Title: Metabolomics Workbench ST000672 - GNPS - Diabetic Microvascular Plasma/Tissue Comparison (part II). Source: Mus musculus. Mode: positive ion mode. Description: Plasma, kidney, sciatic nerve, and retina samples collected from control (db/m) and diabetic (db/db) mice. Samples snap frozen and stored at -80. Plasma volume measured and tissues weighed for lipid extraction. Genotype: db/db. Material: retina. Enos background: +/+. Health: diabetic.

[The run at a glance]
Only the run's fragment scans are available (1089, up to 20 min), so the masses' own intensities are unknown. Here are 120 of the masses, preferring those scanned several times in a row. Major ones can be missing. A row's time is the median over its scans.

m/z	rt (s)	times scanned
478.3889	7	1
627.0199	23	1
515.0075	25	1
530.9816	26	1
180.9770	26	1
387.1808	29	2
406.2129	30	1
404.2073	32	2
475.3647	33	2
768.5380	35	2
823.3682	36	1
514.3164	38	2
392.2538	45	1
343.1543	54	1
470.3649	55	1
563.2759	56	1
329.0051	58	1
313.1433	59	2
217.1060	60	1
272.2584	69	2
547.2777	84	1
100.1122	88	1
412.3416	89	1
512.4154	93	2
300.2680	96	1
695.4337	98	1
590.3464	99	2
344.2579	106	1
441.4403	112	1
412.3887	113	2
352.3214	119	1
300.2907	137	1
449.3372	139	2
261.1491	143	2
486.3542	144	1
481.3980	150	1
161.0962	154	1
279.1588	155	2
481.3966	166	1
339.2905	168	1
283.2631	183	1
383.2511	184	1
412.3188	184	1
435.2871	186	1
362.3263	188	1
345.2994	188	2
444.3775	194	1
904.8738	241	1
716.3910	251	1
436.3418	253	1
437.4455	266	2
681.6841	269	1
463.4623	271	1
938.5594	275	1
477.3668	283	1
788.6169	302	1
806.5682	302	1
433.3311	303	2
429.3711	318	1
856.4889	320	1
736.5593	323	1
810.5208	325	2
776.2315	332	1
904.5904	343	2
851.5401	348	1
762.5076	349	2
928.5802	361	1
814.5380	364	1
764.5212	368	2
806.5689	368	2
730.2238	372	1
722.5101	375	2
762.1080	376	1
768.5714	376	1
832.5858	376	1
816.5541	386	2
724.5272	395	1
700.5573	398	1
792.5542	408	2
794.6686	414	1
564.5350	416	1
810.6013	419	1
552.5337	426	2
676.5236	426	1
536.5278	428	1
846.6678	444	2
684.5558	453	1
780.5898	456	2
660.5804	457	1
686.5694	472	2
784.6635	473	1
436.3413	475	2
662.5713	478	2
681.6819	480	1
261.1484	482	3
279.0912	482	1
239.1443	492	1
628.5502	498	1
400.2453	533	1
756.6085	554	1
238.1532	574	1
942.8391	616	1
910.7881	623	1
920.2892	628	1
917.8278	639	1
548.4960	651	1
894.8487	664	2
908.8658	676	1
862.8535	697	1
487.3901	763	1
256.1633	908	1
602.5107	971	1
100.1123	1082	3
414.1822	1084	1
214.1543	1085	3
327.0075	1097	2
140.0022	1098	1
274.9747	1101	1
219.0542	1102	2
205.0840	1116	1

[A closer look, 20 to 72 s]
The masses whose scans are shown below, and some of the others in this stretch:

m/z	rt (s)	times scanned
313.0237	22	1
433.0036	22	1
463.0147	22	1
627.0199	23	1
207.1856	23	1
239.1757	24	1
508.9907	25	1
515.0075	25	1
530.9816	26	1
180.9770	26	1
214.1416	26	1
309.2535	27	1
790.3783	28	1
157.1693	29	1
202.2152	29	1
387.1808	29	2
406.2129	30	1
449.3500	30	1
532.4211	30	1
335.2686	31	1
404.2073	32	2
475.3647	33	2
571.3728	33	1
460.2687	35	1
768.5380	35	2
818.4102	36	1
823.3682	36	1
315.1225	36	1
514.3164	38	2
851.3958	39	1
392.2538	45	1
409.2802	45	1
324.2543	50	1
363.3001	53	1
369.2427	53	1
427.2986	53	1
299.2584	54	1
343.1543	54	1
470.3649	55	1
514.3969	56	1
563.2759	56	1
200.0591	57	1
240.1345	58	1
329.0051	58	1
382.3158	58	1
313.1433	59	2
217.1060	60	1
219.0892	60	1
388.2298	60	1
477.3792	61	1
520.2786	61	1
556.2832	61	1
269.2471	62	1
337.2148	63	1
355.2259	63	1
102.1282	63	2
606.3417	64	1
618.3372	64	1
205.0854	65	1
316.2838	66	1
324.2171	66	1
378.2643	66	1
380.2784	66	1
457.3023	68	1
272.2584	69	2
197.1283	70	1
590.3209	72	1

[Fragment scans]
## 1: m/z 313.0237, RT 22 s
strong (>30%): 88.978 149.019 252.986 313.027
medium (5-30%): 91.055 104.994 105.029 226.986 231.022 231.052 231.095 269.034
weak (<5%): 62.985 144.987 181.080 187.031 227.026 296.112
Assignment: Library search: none. No formula scored well. Neutral losses: CO2 to 269.034. Fragments with one fitting formula: 91.055 C7H7+.

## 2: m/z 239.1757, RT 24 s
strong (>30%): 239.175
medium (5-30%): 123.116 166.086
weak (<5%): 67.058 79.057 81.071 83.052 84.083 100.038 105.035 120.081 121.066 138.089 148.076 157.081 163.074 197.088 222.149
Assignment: C13H23N2O2+; most likely C13H22N2O2 as [M+H]+. No structure assigned.
Peaks: 81.071 C6H9+ | 120.081 C8H10N+ | 123.116 C9H15+ | 166.086 C9H12NO2+ (C4H11N lost) | 222.149 C13H20NO2+ (NH3 lost) | 239.175 precursor
Structure candidates for C13H22N2O2 [M+H]+, most likely first: 0.49 1-(2,2,6,6-tetramethylpiperidin-4-yl)pyrrolidine-2,5-dione, CC1(C)CC(N2C(=O)CCC2=O)CC(C)(C)N1 | 0.12 1-(2,2,6,6-tetramethylpiperidin-4-yl)pyrrolidine-2,4-dione, CC1(C)CC(N2CC(=O)CC2=O)CC(C)(C)N1 | 0.04 3-(2,2,6,6-tetramethylpiperidin-4-yl)pyrrolidine-2,5-dione, CC1(C)CC(C2CC(=O)NC2=O)CC(C)(C)N1 | 0.35 something else

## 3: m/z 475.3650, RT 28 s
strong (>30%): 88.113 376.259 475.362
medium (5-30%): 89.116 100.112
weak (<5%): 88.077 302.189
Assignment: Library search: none. No formula scored well. Fragments with one fitting formula: 100.112 C6H14N+, 88.113 C5H14N+.

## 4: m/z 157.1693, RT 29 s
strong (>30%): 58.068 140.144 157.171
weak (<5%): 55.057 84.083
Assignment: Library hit: 4-Amino-2,2,6,6-tetramethylpyridine; C9H20N2; [M+H]+; CC1(C)CC(N)CC(C)(C)N1.
Peaks: 140.144 C9H18N+ (NH3 lost) | 157.171 precursor

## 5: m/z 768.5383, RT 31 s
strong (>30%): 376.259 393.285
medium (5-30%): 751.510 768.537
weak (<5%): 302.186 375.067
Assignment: Tentative composition C42H70N7O6+. This ion alone may not settle the call.
Peaks: 376.259 C21H34N3O3+ | 393.285 C21H37N4O3+ | 751.510 C42H67N6O6+ (NH3 lost) | 768.537 precursor

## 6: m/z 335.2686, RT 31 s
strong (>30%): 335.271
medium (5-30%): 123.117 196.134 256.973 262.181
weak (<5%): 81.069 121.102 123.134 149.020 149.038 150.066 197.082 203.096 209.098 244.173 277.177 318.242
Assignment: The ion is C20H35N2O2+.
Peaks: 123.117 C9H15+ | 196.134 C11H18NO2+ | 262.181 C16H24NO2+ (C4H11N lost) | 335.271 precursor
Structure candidates for C20H34N2O2 [M+H]+, most likely first: 0.36 CC1(C)CC(NC(=O)C23CCC(C)(C(=O)C2)C3(C)C)CC(C)(C)N1 | 0.05 CC1(C)CC(NC(=O)C23CC4CCC2(C)C4(C)CO3)CC(C)(C)N1 | 0.05 CCC(=NC1CC(C)(C)NC(C)(C)C1)C1=C(O)CC(C)(C)CC1=O | 0.54 something else

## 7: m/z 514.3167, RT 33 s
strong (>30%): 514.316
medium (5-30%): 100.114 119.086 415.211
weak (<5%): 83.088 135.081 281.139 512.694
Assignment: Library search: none. No formula scored well. Fragments with one fitting formula: 135.081 C9H11O+, 119.086 C9H11+.

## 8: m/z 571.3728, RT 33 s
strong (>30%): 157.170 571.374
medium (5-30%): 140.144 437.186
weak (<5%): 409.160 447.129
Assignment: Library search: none. Formula candidates: C33H51N2O6+ 0.10. Fragments with one fitting formula: 157.170 C9H21N2+, 140.144 C9H18N+.

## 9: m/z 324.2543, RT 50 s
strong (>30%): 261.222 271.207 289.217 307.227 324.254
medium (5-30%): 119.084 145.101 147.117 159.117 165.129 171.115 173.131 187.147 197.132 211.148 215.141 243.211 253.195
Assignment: C19H34NO3+; most likely C19H30O3 as [M+NH4]+. No structure assigned.
Peaks: 145.101 C11H13+ | 147.117 C11H15+ | 159.117 C12H15+ | 211.148 C16H19+ | 243.211 C18H27+ | 253.195 C19H25+ | 261.222 C18H29O+ (CH5NO2 lost) | 271.207 C19H27O+ (2 H2O + NH3 lost) | 289.217 C19H29O2+ (H2O + NH3 lost) | 307.227 C19H31O3+ (NH3 lost) | 324.254 precursor

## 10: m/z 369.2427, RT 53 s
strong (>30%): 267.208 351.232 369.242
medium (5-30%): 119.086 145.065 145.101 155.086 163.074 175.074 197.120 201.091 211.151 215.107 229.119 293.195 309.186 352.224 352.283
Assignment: Tentative composition C24H33O3+.
Peaks: 119.086 C9H11+ | 145.065 C10H9O+ | 145.101 C11H13+ | 155.086 C12H11+ | 201.091 C13H13O2+ | 215.107 C14H15O2+ | 309.186 C21H25O2+ (C3H8O lost) | 351.232 C24H31O2+ (H2O lost) | 369.242 precursor

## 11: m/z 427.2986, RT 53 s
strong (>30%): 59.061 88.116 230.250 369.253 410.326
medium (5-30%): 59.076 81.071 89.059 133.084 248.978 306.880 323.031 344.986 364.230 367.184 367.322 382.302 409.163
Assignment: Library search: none. No formula scored well. Fragments with one fitting formula: 89.059 C4H9O2+, 81.071 C6H9+, 59.061 C2H7N2+.

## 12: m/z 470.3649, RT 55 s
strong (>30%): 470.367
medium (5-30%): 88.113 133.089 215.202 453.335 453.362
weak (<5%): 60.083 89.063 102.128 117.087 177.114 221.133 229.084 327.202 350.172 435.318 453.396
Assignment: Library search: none. No formula scored well. Fragments with one fitting formula: 102.128 C6H16N+, 88.113 C5H14N+.

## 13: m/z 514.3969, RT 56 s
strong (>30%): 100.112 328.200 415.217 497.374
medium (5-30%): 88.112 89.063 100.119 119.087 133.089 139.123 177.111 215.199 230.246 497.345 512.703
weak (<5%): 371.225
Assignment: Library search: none. No formula scored well. Neutral losses: NH3 to 497.374. Fragments with one fitting formula: 139.123 C8H15N2+, 119.087 C9H11+, 100.112 C6H14N+, 88.112 C5H14N+.

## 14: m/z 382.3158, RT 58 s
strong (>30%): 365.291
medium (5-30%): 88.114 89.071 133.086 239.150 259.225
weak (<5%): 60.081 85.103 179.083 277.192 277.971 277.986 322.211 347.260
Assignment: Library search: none. Formula candidates: C20H40N5O2+ 0.40. Neutral losses: NH3 to 365.291. Fragments with one fitting formula: 89.071 C3H9N2O+.

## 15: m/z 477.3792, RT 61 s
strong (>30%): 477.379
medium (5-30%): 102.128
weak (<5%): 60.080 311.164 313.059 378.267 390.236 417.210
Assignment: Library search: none. No formula scored well. Fragments with one fitting formula: 102.128 C6H16N+, 60.080 C3H10N+.

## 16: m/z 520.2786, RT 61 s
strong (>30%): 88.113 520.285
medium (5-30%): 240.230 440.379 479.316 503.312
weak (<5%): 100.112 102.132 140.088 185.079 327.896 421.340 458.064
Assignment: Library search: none. No formula scored well. Fragments with one fitting formula: 100.112 C6H14N+, 88.113 C5H14N+.

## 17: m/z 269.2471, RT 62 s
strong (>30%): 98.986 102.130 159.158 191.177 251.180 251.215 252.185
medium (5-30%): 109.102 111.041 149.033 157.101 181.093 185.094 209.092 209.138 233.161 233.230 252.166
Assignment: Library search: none. No formula scored well. Fragments with one fitting formula: 109.102 C8H13+.

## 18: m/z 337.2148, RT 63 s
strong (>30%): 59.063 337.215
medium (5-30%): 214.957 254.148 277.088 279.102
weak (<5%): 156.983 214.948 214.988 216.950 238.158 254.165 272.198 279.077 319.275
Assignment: Tentative composition C23H29O2+. This ion alone may not settle the call.

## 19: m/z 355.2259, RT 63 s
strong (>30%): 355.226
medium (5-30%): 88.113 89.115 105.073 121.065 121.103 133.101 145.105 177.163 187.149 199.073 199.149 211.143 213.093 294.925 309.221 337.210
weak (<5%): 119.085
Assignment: Tentative composition C23H31O3+.

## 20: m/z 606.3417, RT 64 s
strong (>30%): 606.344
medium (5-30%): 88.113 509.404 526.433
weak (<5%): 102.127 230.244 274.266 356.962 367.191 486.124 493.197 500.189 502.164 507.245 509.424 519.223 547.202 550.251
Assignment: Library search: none. No formula scored well. Fragments with one fitting formula: 102.127 C6H16N+, 88.113 C5H14N+.

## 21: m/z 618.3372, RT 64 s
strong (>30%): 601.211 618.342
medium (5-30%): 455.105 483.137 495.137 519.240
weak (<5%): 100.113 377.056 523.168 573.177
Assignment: The ion is C28H54NNaO10P+. A better scan would help confirm this. Some main peaks are unassigned, so the spectrum may be mixed.

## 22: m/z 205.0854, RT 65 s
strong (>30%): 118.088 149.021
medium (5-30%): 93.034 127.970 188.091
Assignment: Tentative composition C12H13O3+. Some main peaks are unassigned, so the spectrum may be mixed.

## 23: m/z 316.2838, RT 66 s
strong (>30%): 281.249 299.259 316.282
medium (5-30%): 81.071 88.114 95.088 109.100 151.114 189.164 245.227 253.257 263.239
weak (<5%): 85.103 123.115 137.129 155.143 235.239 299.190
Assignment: C18H38NO3+; most likely C18H34O3 as [M+NH4]+. No structure assigned. A better scan would help confirm this.
Peaks: 81.071 C6H9+ | 155.143 C10H19O+ | 245.227 C18H29+ | 281.249 C18H33O2+ (H2O + NH3 lost) | 299.259 C18H35O3+ (NH3 lost) | 316.282 precursor
Structure candidates for C18H34O3 [M+NH4]+, most likely first: 0.29 12-Oxooctadecanoic acid, CCCCCCC(=O)CCCCCCCCCCC(=O)O | 0.09 10-Oxooctadecanoic acid, CCCCCCCCC(=O)CCCCCCCCC(=O)O | 0.05 9-Oxooctadecanoic acid, CCCCCCCCCC(=O)CCCCCCCC(=O)O | 0.03 8-oxo-octadecanoic acid, CCCCCCCCCCC(=O)CCCCCCC(=O)O | 0.54 something else

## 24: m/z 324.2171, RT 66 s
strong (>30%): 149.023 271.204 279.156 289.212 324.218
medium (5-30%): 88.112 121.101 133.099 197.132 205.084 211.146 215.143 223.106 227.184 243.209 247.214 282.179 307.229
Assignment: The ion is C18H30NO4+. A better scan would help confirm this.

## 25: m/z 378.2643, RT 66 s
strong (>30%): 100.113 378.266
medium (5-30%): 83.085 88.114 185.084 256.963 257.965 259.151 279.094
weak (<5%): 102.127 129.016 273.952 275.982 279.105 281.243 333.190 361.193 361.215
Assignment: C22H36NO4+; most likely C22H35NO4 as [M+H]+. No structure assigned. Likely class: Benzene and substituted derivatives. A better scan would help confirm this.
Peaks: 83.085 C6H11+ | 100.113 C6H14N+ | 378.266 precursor
Structure candidates for C22H35NO4 [M+H]+, most likely first: 0.14 CCCCCCCCOC(=O)c1ccccc1C(=O)OCCN(CC)CC | 0.86 something else

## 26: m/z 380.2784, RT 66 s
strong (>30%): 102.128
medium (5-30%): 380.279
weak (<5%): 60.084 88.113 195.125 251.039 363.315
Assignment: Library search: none. Formula candidates: C22H38NO4+ 0.68. Fragments with one fitting formula: 102.128 C6H16N+.

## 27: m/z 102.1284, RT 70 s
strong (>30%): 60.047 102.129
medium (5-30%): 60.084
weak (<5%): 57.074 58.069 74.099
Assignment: Tentative composition C6H16N+.

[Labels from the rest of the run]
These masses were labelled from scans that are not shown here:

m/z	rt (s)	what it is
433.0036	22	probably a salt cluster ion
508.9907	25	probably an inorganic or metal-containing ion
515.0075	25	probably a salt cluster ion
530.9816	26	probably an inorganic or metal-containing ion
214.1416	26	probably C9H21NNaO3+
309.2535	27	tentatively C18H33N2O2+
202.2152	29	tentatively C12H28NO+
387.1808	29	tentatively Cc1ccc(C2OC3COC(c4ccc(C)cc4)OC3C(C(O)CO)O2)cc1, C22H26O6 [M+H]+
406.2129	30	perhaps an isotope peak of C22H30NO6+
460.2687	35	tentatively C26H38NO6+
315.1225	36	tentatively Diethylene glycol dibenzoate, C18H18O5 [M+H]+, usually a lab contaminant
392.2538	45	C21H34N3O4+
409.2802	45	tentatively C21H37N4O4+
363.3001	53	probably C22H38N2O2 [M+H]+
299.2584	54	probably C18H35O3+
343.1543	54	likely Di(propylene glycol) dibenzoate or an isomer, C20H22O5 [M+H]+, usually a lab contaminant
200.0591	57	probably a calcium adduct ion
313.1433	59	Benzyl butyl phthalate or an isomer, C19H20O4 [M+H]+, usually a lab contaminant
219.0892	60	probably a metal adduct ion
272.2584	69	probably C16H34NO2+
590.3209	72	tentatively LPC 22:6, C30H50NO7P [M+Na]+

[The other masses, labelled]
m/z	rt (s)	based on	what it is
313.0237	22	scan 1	unlabelled
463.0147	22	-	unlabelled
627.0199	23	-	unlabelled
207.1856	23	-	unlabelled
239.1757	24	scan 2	probably C13H22N2O2 [M+H]+
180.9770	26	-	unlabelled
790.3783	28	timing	probably [2M+NH4]+ of the molecule that gives 387.1808 (C22H26O6)
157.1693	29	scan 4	putatively 4-Amino-2,2,6,6-tetramethylpyridine, C9H20N2 [M+H]+, usually a lab contaminant
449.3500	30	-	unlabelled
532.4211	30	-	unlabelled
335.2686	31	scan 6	C20H35N2O2+
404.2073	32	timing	probably [M+NH4]+ of the molecule that gives 387.1808 (C22H26O6)
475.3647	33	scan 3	unlabelled
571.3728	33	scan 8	unlabelled
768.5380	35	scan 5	tentatively C42H70N7O6+
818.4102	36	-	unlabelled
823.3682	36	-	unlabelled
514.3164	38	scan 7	unlabelled
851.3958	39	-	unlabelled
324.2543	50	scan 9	probably C19H30O3 [M+NH4]+
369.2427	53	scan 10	tentatively C24H33O3+
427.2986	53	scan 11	unlabelled
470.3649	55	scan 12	unlabelled
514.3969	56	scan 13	unlabelled
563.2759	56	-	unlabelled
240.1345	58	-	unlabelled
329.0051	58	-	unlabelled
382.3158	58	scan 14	unlabelled
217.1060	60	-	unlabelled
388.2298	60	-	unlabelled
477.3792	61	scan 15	unlabelled
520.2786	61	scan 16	unlabelled
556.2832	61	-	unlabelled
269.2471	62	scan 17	unlabelled
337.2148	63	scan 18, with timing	tentatively C23H29O2+, though it may just be [M+K]+ of the molecule that gives 316.2838 (C18H34O3)
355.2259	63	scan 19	tentatively C23H31O3+
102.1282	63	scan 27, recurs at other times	tentatively C6H16N+ (perhaps background, or a peak's tail)
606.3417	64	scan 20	unlabelled
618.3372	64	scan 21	probably C28H54NNaO10P+ (the spectrum may be mixed)
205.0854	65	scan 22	tentatively C12H13O3+ (the spectrum may be mixed)
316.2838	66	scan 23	probably C18H34O3 [M+NH4]+
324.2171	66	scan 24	probably C18H30NO4+
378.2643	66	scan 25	probably C22H35NO4 [M+H]+
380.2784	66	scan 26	unlabelled
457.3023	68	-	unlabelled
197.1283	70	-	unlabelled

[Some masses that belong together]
- At 29 s, 3 masses probably come from one molecule, tentatively Cc1ccc(C2OC3COC(c4ccc(C)cc4)OC3C(C(O)CO)O2)cc1 (C22H26O6): 387.1808 [M+H]+, 404.2073 [M+NH4]+ and 790.3783 [2M+NH4]+.